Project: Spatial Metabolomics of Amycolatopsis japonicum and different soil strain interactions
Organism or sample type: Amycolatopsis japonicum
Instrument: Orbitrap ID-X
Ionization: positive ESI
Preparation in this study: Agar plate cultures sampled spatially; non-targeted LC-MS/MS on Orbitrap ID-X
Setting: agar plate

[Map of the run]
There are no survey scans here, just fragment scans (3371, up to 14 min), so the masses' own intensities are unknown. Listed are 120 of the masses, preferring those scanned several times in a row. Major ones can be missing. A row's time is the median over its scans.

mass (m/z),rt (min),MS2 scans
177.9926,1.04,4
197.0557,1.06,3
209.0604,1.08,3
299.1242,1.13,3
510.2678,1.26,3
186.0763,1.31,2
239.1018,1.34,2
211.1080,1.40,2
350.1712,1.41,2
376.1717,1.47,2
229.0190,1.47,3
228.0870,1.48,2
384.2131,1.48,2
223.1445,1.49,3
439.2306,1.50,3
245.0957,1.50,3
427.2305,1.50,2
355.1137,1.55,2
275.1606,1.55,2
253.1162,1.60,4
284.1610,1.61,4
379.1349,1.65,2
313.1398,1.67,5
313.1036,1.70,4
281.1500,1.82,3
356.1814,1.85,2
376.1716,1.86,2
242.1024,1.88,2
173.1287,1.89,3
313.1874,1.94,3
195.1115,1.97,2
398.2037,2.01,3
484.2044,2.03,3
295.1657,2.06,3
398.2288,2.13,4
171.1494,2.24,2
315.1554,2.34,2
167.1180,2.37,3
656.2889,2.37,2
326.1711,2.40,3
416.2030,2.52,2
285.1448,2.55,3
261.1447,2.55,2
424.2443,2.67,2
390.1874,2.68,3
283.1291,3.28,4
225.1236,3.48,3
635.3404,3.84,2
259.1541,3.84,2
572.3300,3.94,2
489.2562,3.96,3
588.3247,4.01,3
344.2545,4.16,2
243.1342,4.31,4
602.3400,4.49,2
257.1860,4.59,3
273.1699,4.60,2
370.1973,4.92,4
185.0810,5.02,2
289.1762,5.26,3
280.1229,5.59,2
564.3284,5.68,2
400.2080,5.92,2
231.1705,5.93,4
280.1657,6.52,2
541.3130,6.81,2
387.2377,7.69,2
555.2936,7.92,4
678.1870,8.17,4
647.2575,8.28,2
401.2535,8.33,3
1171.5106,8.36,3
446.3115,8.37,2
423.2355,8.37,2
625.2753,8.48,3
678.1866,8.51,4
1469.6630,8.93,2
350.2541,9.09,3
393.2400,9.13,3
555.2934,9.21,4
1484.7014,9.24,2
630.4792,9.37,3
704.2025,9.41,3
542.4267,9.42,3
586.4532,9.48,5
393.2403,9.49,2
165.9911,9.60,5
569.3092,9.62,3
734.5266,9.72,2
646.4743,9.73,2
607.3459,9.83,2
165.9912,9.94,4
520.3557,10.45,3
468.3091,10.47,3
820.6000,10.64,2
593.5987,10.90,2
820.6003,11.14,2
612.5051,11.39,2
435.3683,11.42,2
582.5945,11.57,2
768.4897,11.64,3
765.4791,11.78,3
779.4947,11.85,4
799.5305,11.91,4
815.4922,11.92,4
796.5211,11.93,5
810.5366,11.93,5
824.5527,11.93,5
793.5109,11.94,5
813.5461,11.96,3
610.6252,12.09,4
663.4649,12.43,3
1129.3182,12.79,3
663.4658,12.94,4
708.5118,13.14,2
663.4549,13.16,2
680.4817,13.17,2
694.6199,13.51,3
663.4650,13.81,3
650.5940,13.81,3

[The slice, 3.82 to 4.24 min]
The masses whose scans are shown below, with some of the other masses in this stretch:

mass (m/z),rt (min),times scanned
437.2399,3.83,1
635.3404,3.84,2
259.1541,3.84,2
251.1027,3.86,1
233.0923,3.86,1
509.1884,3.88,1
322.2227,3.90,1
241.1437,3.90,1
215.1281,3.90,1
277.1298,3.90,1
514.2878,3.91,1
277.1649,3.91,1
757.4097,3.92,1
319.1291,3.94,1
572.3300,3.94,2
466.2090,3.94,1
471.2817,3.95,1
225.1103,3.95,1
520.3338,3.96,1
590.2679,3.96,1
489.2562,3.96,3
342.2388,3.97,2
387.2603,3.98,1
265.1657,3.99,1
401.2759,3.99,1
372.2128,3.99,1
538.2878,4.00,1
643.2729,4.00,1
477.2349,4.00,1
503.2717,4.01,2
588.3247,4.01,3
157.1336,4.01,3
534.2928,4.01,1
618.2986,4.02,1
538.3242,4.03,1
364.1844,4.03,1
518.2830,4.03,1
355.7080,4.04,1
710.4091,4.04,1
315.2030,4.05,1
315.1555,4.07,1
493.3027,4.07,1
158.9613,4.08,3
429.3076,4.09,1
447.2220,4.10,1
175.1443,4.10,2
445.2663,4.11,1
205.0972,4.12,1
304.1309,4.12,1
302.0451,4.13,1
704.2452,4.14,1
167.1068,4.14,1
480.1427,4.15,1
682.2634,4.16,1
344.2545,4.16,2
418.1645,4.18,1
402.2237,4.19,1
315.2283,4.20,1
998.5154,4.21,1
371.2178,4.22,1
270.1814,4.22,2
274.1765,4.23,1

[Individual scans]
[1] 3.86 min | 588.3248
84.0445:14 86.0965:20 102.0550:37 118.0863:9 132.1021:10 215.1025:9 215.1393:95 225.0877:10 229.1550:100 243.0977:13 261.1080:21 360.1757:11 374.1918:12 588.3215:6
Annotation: Likely formula C26H45N5O10 ([M+H]+, ion C26H46N5O10+). Class: Polypeptides.
Assigned peaks: 84.0445 C4H6NO+; 86.0965 C5H12N+; 102.0550 C4H8NO2+; 118.0863 C5H12NO2+; 132.1021 C6H14NO2+; 215.1025 C9H15N2O4+; 215.1393 C10H19N2O3+; 225.0877 C10H13N2O4+; 229.1550 C11H21N2O3+; 243.0977 C10H15N2O5+; 261.1080 C10H17N2O6+; 360.1757 C15H26N3O7+; 374.1918 C16H28N3O7+; 588.3215 C26H46N5O10+ precursor

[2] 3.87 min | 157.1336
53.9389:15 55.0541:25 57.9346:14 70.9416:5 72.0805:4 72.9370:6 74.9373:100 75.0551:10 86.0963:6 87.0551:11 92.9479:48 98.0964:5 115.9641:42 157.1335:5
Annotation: Ion formula C8H17N2O+; adduct and structure open. This ion alone may not settle the call. Much of the strong signal is not assigned to this ion.

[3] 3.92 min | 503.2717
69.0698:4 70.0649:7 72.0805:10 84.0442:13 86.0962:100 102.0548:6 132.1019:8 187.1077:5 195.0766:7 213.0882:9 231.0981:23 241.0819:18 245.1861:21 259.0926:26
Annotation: Likely formula C22H38N4O9 ([M+H]+, ion C22H39N4O9+). Class: Polypeptides.
Assigned peaks: 69.0698 C5H9+; 70.0649 C4H8N+; 72.0805 C4H10N+; 84.0442 C4H6NO+; 86.0962 C5H12N+; 102.0548 C4H8NO2+; 132.1019 C6H14NO2+; 187.1077 C8H15N2O3+; 195.0766 C9H11N2O3+; 231.0981 C9H15N2O5+; 241.0819 C10H13N2O5+; 245.1861 C12H25N2O3+; 259.0926 C10H15N2O6+

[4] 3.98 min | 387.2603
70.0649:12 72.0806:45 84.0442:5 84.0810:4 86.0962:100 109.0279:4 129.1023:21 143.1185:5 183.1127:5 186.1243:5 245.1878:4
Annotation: Likely formula C18H34N4O5 ([M+H]+, ion C18H35N4O5+). Class: Polypeptides.
Assigned peaks: 70.0649 C4H8N+; 72.0806 C4H10N+; 84.0442 C4H6NO+; 84.0810 C5H10N+; 86.0962 C5H12N+; 129.1023 C6H13N2O+; 143.1185 C7H15N2O+; 183.1127 C9H15N2O2+; 186.1243 C8H16N3O2+

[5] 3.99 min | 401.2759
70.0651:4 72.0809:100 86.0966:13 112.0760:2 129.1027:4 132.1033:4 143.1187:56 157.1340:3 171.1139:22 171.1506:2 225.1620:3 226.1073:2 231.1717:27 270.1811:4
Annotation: Likely formula C19H36N4O5 ([M+H]+, ion C19H37N4O5+). Class: Polypeptides. A better scan would help confirm this.
Possible structures for C19H36N4O5 [M+H]+ (probability): CCC(C)C(NC(=O)C(C)N)C(=O)NC(C(=O)NC(C(=O)O)C(C)C)C(C)C 26%; something else 74%
Assigned peaks: 72.0809 C4H10N+; 86.0966 C5H12N+; 143.1187 C7H15N2O+

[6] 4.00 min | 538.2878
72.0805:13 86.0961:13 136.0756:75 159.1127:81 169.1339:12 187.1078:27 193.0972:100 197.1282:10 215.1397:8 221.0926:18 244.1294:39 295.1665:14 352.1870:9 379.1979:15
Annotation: Likely formula C25H39N5O8 ([M+H]+, ion C25H40N5O8+).
Possible structures for C25H39N5O8 [M+H]+ (probability): CC(C)CC(NC(=O)C(Cc1ccc(O)cc1)NC(=O)CNC(=O)C(NC(=O)C(N)CO)C(C)C)C(=O)O (in silico) 16%; CCC(C)C(NC(=O)C(Cc1ccc(O)cc1)NC(=O)CNC(=O)C(NC(=O)C(N)CO)C(C)C)C(=O)O (in silico) 6%; something else 78%
Assigned peaks: 72.0805 C4H10N+; 86.0961 C5H12N+; 136.0756 C8H10NO+; 159.1127 C7H15N2O2+; 169.1339 C9H17N2O+; 187.1078 C8H15N2O3+; 193.0972 C10H13N2O2+; 197.1282 C10H17N2O2+; 215.1397 C10H19N2O3+; 221.0926 C11H13N2O3+; 244.1294 C10H18N3O4+; 352.1870 C17H26N3O5+ (C8H14N2O3 lost); 379.1979 C18H27N4O5+ (C7H13NO3 lost)

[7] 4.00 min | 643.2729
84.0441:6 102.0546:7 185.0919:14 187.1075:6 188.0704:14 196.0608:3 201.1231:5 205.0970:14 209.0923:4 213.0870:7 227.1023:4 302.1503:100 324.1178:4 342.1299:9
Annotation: Ion formula C30H39N6O10+; adduct and structure open. Class: Polypeptides.
Assigned peaks: 84.0441 C4H6NO+; 102.0546 C4H8NO2+; 185.0919 C8H13N2O3+; 187.1075 C8H15N2O3+; 188.0704 C11H10NO2+; 201.1231 C9H17N2O3+; 205.0970 C11H13N2O2+; 213.0870 C9H13N2O4+; 302.1503 C16H20N3O3+; 342.1299 C14H20N3O7+

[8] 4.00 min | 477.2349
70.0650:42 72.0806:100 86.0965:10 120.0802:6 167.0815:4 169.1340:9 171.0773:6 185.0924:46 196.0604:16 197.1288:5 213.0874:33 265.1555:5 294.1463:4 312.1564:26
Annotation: Likely formula C23H32N4O7 ([M+H]+, ion C23H33N4O7+). Class: Polypeptides.
Possible structures for C23H32N4O7 [M+H]+ (probability): CC(C)C(NC(=O)C1CCCN1C(=O)C(N)CC(=O)O)C(=O)NC(Cc1ccccc1)C(=O)O (in silico) 16%; something else 84%
Assigned peaks: 70.0650 C4H8N+; 72.0806 C4H10N+; 86.0965 C5H12N+; 120.0802 C8H10N+; 167.0815 C8H11N2O2+; 169.1340 C9H17N2O+; 171.0773 C7H11N2O3+; 185.0924 C8H13N2O3+; 196.0604 C9H10NO4+; 197.1288 C10H17N2O2+; 213.0874 C9H13N2O4+; 265.1555 C14H21N2O3+

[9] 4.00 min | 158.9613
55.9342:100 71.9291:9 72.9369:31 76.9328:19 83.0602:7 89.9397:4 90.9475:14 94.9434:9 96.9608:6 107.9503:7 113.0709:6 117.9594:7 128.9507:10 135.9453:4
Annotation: Reads as salt cluster ion.

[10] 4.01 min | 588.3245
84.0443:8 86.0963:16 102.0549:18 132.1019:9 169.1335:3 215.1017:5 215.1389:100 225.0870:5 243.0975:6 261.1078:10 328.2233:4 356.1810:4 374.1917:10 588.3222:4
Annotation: Likely formula C26H45N5O10 ([M+H]+, ion C26H46N5O10+). Class: Polypeptides.
Assigned peaks: 84.0443 C4H6NO+; 86.0963 C5H12N+; 102.0549 C4H8NO2+; 132.1019 C6H14NO2+; 215.1017 C9H15N2O4+; 215.1389 C10H19N2O3+; 225.0870 C10H13N2O4+; 243.0975 C10H15N2O5+; 261.1078 C10H17N2O6+; 374.1917 C16H28N3O7+; 588.3222 C26H46N5O10+ precursor

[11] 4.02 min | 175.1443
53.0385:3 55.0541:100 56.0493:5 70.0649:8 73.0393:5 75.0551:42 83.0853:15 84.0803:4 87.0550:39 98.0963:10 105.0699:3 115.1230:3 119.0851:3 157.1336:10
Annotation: Likely formula C8H18N2O2 ([M+H]+, ion C8H19N2O2+).
Assigned peaks: 55.0541 C4H7+ (C4H12N2O2 lost); 56.0493 C3H6N+ (C5H13NO2 lost); 70.0649 C4H8N+ (C4H11NO2 lost); 73.0393 C2H5N2O+ (C6H14O lost); 75.0551 C2H7N2O+ (C6H12O lost); 83.0853 C6H11+ (C2H8N2O2 lost); 87.0550 C3H7N2O+ (C5H12O lost); 98.0963 C6H12N+ (C2H7NO2 lost); 157.1336 C8H17N2O+ (H2O lost)

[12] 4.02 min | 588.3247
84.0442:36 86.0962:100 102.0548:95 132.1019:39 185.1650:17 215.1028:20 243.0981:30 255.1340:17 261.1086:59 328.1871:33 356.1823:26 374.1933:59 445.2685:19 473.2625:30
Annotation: Best ion formula, uncertain: C26H46N5O10+.
Possible structures for C26H45N5O10 [M+H]+ (probability): CCC(C)C(NC(=O)C(N)CCC(=O)O)C(=O)NC(CC(C)C)C(=O)NC(CC(=O)O)C(=O)NC(C(=O)O)C(C)C 29%; something else 71%
Assigned peaks: 84.0442 C4H6NO+; 86.0962 C5H12N+; 102.0548 C4H8NO2+; 132.1019 C6H14NO2+; 185.1650 C10H21N2O+; 215.1028 C9H15N2O4+; 243.0981 C10H15N2O5+; 255.1340 C12H19N2O4+; 261.1086 C10H17N2O6+; 328.1871 C15H26N3O5+; 356.1823 C16H26N3O6+; 445.2685 C25H37N2O5+

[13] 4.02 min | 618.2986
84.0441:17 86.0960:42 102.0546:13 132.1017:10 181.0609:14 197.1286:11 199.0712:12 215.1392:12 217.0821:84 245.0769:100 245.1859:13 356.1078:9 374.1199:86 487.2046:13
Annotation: Likely formula C26H43N5O12 ([M+H]+, ion C26H44N5O12+).
Assigned peaks: 84.0441 C4H6NO+; 86.0960 C5H12N+; 102.0546 C4H8NO2+; 132.1017 C6H14NO2+; 181.0609 C8H9N2O3+; 197.1286 C10H17N2O2+; 199.0712 C8H11N2O4+; 215.1392 C10H19N2O3+; 217.0821 C8H13N2O5+; 245.0769 C9H13N2O6+; 245.1859 C12H25N2O3+; 356.1078 C14H18N3O8+; 374.1199 C14H20N3O9+

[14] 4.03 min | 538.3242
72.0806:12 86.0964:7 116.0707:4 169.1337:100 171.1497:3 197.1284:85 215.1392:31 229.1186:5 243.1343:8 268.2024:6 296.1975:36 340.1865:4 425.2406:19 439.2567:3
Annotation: Likely formula C26H43N5O7 ([M+H]+, ion C26H44N5O7+).
Assigned peaks: 72.0806 C4H10N+; 86.0964 C5H12N+; 169.1337 C9H17N2O+; 197.1284 C10H17N2O2+; 215.1392 C10H19N2O3+; 229.1186 C10H17N2O4+; 243.1343 C11H19N2O4+; 268.2024 C14H26N3O2+; 296.1975 C15H26N3O3+; 340.1865 C16H26N3O5+ (C10H18N2O2 lost)

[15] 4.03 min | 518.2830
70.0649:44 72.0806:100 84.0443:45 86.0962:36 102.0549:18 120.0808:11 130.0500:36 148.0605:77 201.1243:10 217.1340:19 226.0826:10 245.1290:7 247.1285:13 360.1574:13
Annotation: Best ion formula, uncertain: C22H40N5O9+. This spectrum alone may not be enough to confirm it.
Assigned peaks: 70.0649 C4H8N+; 72.0806 C4H10N+; 84.0443 C4H6NO+; 86.0962 C5H12N+; 102.0549 C4H8NO2+; 120.0808 C8H10N+; 130.0500 C5H8NO3+; 148.0605 C5H10NO4+; 217.1340 C13H17N2O+; 226.0826 C9H12N3O4+; 245.1290 C14H17N2O2+; 247.1285 C10H19N2O5+

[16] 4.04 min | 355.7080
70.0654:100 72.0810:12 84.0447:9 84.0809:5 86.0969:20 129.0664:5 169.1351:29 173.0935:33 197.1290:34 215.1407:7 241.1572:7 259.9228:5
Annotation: By mass alone: 86.0969 C5H12N+, 84.0447 C4H6NO+, 72.0810 C4H10N+, 70.0654 C4H8N+. Often a marker: 86.0969 (leucine or isoleucine immonium), 70.0654 (proline immonium); isomers are possible.

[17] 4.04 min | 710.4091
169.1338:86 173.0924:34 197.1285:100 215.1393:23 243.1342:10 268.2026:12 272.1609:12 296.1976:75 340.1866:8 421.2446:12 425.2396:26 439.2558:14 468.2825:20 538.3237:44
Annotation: By mass alone: 173.0924 C7H13N2O3+, 169.1338 C9H17N2O+.

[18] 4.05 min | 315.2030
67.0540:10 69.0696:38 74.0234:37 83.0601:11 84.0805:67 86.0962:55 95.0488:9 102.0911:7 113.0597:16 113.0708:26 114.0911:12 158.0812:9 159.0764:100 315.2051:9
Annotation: Best ion formula, uncertain: C14H27N4O4+.
Assigned peaks: 67.0540 C5H7+; 69.0696 C5H9+; 74.0234 C2H4NO2+; 83.0601 C4H7N2+; 84.0805 C5H10N+; 86.0962 C5H12N+; 95.0488 C6H7O+; 102.0911 C5H12NO+; 113.0597 C6H9O2+; 113.0708 C5H9N2O+; 114.0911 C6H12NO+; 158.0812 C7H12NO3+ (C7H15N3O lost); 159.0764 C6H11N2O3+ (C8H16N2O lost); 315.2051 C14H27N4O4+ precursor

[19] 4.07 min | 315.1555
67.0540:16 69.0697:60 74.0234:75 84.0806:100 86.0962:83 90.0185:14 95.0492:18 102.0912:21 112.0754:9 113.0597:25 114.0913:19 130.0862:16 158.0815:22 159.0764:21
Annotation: Best ion formula, uncertain: C14H23N2O6+.
Assigned peaks: 67.0540 C5H7+; 69.0697 C5H9+; 74.0234 C2H4NO2+; 84.0806 C5H10N+; 86.0962 C5H12N+; 90.0185 C2H4NO3+; 95.0492 C6H7O+; 102.0912 C5H12NO+; 112.0754 C6H10NO+; 113.0597 C6H9O2+; 114.0913 C6H12NO+; 130.0862 C6H12NO2+ (C8H11NO4 lost); 158.0815 C7H12NO3+ (C7H11NO3 lost); 159.0764 C6H11N2O3+ (C8H12O3 lost)

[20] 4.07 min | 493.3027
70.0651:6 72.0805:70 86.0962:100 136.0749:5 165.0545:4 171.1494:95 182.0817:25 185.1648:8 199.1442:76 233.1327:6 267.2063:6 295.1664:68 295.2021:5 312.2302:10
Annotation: Likely formula C25H40N4O6 ([M+H]+, ion C25H41N4O6+). Class: Polypeptides.
Possible structures for C25H40N4O6 [M+H]+ (probability): CCC(C)C(NC(=O)C(NC(=O)C(N)C(C)C)C(C)C)C(=O)NC(Cc1ccc(O)cc1)C(=O)O (in silico) 13%; CC(C)CC(NC(=O)C(NC(=O)C(N)C(C)C)C(C)C)C(=O)NC(Cc1ccc(O)cc1)C(=O)O (in silico) 4%; something else 83%
Assigned peaks: 70.0651 C4H8N+; 72.0805 C4H10N+; 86.0962 C5H12N+; 136.0749 C8H10NO+; 165.0545 C9H9O3+; 171.1494 C9H19N2O+; 182.0817 C9H12NO3+; 185.1648 C10H21N2O+; 199.1442 C10H19N2O2+; 233.1327 C18H17+; 267.2063 C15H27N2O2+; 295.2021 C16H27N2O3+ (C9H14N2O3 lost)

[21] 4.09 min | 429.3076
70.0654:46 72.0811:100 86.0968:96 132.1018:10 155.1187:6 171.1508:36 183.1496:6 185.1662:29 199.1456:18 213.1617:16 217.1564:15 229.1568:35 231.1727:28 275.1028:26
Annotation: Likely formula C21H40N4O5 ([M+H]+, ion C21H41N4O5+).
Assigned peaks: 70.0654 C4H8N+; 72.0811 C4H10N+; 86.0968 C5H12N+; 132.1018 C6H14NO2+; 155.1187 C8H15N2O+; 183.1496 C10H19N2O+; 217.1564 C13H19N3+•; 229.1568 C14H19N3+•; 231.1727 C14H21N3+•

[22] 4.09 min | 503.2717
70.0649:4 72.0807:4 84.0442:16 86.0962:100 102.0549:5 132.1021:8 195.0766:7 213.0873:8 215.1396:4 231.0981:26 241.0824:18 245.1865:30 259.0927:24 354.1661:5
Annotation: Likely formula C22H38N4O9 ([M+H]+, ion C22H39N4O9+). Class: Polypeptides.
Assigned peaks: 70.0649 C4H8N+; 84.0442 C4H6NO+; 86.0962 C5H12N+; 102.0549 C4H8NO2+; 132.1021 C6H14NO2+; 195.0766 C9H11N2O3+; 213.0873 C9H13N2O4+; 215.1396 C10H19N2O3+; 231.0981 C9H15N2O5+; 241.0824 C10H13N2O5+; 245.1865 C12H25N2O3+; 259.0927 C10H15N2O6+; 354.1661 C16H24N3O6+ (C6H15NO3 lost)

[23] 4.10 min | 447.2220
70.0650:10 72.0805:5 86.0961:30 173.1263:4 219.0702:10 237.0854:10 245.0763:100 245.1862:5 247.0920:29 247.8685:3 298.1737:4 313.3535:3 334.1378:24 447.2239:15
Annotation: By mass alone: 86.0961 C5H12N+, 70.0650 C4H8N+. Often a marker: 86.0961 (leucine or isoleucine immonium); isomers are possible.

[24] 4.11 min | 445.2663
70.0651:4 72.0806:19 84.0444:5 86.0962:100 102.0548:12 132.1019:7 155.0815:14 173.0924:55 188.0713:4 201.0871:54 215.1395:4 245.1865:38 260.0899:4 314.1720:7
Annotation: Likely formula C20H36N4O7 ([M+H]+, ion C20H37N4O7+). Class: Polypeptides.
Assigned peaks: 70.0651 C4H8N+; 72.0806 C4H10N+; 84.0444 C4H6NO+; 86.0962 C5H12N+; 102.0548 C4H8NO2+; 132.1019 C6H14NO2+; 155.0815 C7H11N2O2+; 173.0924 C7H13N2O3+; 201.0871 C8H13N2O4+; 215.1395 C10H19N2O3+; 245.1865 C12H25N2O3+

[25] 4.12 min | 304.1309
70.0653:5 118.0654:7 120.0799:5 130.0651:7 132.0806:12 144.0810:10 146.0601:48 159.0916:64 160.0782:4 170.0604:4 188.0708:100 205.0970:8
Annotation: Likely formula C15H17N3O4 ([M+H]+, ion C15H18N3O4+). Class: Carboxylic acids and derivatives.
Possible structures for C15H17N3O4 [M+H]+ (probability): CC(=O)NCC(=O)NC(Cc1c[nH]c2ccccc12)C(=O)O (in silico) 18%; something else 82%
Assigned peaks: 70.0653 C4H8N+; 118.0654 C8H8N+ (C7H10N2O4 lost); 120.0799 C8H10N+ (C7H8N2O4 lost); 130.0651 C9H8N+ (C6H10N2O4 lost); 132.0806 C9H10N+ (C6H8N2O4 lost); 144.0810 C10H10N+ (C5H8N2O4 lost); 146.0601 C9H8NO+ (C6H10N2O3 lost); 159.0916 C10H11N2+ (C5H7NO4 lost); 170.0604 C11H8NO+ (C4H10N2O3 lost); 188.0708 C11H10NO2+ (C4H8N2O2 lost); 205.0970 C11H13N2O2+ (C4H5NO2 lost)

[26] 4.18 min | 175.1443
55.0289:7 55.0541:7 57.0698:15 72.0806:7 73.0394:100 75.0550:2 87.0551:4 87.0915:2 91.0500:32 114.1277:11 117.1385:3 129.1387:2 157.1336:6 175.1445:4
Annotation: Likely formula C8H18N2O2 ([M+H]+, ion C8H19N2O2+).
Assigned peaks: 55.0289 C2H3N2+; 55.0541 C4H7+ (C4H12N2O2 lost); 57.0698 C4H9+ (C4H10N2O2 lost); 72.0806 C4H10N+ (C4H9NO2 lost); 73.0394 C2H5N2O+ (C6H14O lost); 91.0500 C2H7N2O2+ (C6H12 lost); 114.1277 C7H16N+ (CH3NO2 lost); 157.1336 C8H17N2O+ (H2O lost); 175.1445 C8H19N2O2+ precursor

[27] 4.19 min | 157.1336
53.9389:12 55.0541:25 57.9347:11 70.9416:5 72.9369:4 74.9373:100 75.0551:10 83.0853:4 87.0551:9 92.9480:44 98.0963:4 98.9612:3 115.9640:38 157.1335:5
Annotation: Ion formula C8H17N2O+; adduct and structure open. This ion alone may not settle the call. Much of the strong signal is not assigned to this ion.

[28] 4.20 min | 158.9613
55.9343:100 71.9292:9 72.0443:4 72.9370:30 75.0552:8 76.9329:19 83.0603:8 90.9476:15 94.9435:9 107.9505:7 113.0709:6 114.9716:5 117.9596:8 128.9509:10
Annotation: Reads as salt cluster ion.

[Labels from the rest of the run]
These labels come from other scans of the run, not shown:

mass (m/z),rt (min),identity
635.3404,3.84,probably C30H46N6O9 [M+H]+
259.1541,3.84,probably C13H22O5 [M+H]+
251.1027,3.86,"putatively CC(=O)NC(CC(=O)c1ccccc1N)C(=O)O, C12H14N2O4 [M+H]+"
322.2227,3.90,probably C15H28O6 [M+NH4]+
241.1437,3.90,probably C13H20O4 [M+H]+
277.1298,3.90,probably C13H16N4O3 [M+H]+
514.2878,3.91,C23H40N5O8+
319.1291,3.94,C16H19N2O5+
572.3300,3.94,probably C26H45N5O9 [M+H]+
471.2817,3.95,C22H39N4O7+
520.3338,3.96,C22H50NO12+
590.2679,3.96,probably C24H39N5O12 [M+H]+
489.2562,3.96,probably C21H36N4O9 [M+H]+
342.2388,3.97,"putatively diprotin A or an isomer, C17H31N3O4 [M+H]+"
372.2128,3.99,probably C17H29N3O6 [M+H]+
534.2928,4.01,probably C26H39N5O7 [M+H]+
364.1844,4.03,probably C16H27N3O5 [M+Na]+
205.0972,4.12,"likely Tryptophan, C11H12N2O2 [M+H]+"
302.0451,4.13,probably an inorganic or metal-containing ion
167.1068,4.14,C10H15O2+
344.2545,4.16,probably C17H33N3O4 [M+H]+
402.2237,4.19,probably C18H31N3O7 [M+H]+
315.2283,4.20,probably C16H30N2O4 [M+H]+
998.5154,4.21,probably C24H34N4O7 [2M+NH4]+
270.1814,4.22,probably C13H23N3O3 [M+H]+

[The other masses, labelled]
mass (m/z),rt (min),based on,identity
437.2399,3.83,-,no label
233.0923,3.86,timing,probably [M+H-H2O]+ of the molecule that gives 251.1027 (putatively CC(=O)NC(CC(=O)c1ccccc1N)C(=O)O)
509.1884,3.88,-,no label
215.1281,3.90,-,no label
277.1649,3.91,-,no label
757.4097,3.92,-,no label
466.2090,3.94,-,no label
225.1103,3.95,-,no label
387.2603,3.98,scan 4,probably C18H34N4O5 [M+H]+
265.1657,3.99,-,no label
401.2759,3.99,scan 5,probably C19H36N4O5 [M+H]+
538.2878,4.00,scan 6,probably C25H39N5O8 [M+H]+
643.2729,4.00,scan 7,C30H39N6O10+
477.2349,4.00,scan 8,probably C23H32N4O7 [M+H]+
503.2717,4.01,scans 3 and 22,probably C22H38N4O9 [M+H]+
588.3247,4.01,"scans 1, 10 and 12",probably C26H45N5O10 [M+H]+
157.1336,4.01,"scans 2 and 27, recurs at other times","probably C8H17N2O+ (the spectrum may be mixed) (perhaps background, or a peak's tail)"
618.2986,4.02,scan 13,probably C26H43N5O12 [M+H]+
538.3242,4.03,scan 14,probably C26H43N5O7 [M+H]+
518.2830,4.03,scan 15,tentatively C22H40N5O9+
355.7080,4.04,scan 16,no label
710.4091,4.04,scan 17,no label
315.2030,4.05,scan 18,tentatively C14H27N4O4+
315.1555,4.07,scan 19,tentatively C14H23N2O6+
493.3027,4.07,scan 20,probably C25H40N4O6 [M+H]+
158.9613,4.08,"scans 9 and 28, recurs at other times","probably a salt cluster ion (perhaps background, or a peak's tail)"
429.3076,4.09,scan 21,probably C21H40N4O5 [M+H]+
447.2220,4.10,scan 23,no label
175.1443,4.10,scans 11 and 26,probably C8H18N2O2 [M+H]+
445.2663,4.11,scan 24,probably C20H36N4O7 [M+H]+
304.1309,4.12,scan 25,probably C15H17N3O4 [M+H]+
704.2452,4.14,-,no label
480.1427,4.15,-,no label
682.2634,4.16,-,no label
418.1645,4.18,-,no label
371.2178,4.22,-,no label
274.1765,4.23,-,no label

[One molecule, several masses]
- At 3.86 min, 2 masses probably come from one molecule, putatively CC(=O)NC(CC(=O)c1ccccc1N)C(=O)O (C12H14N2O4): 251.1027 [M+H]+ and 233.0923 [M+H-H2O]+.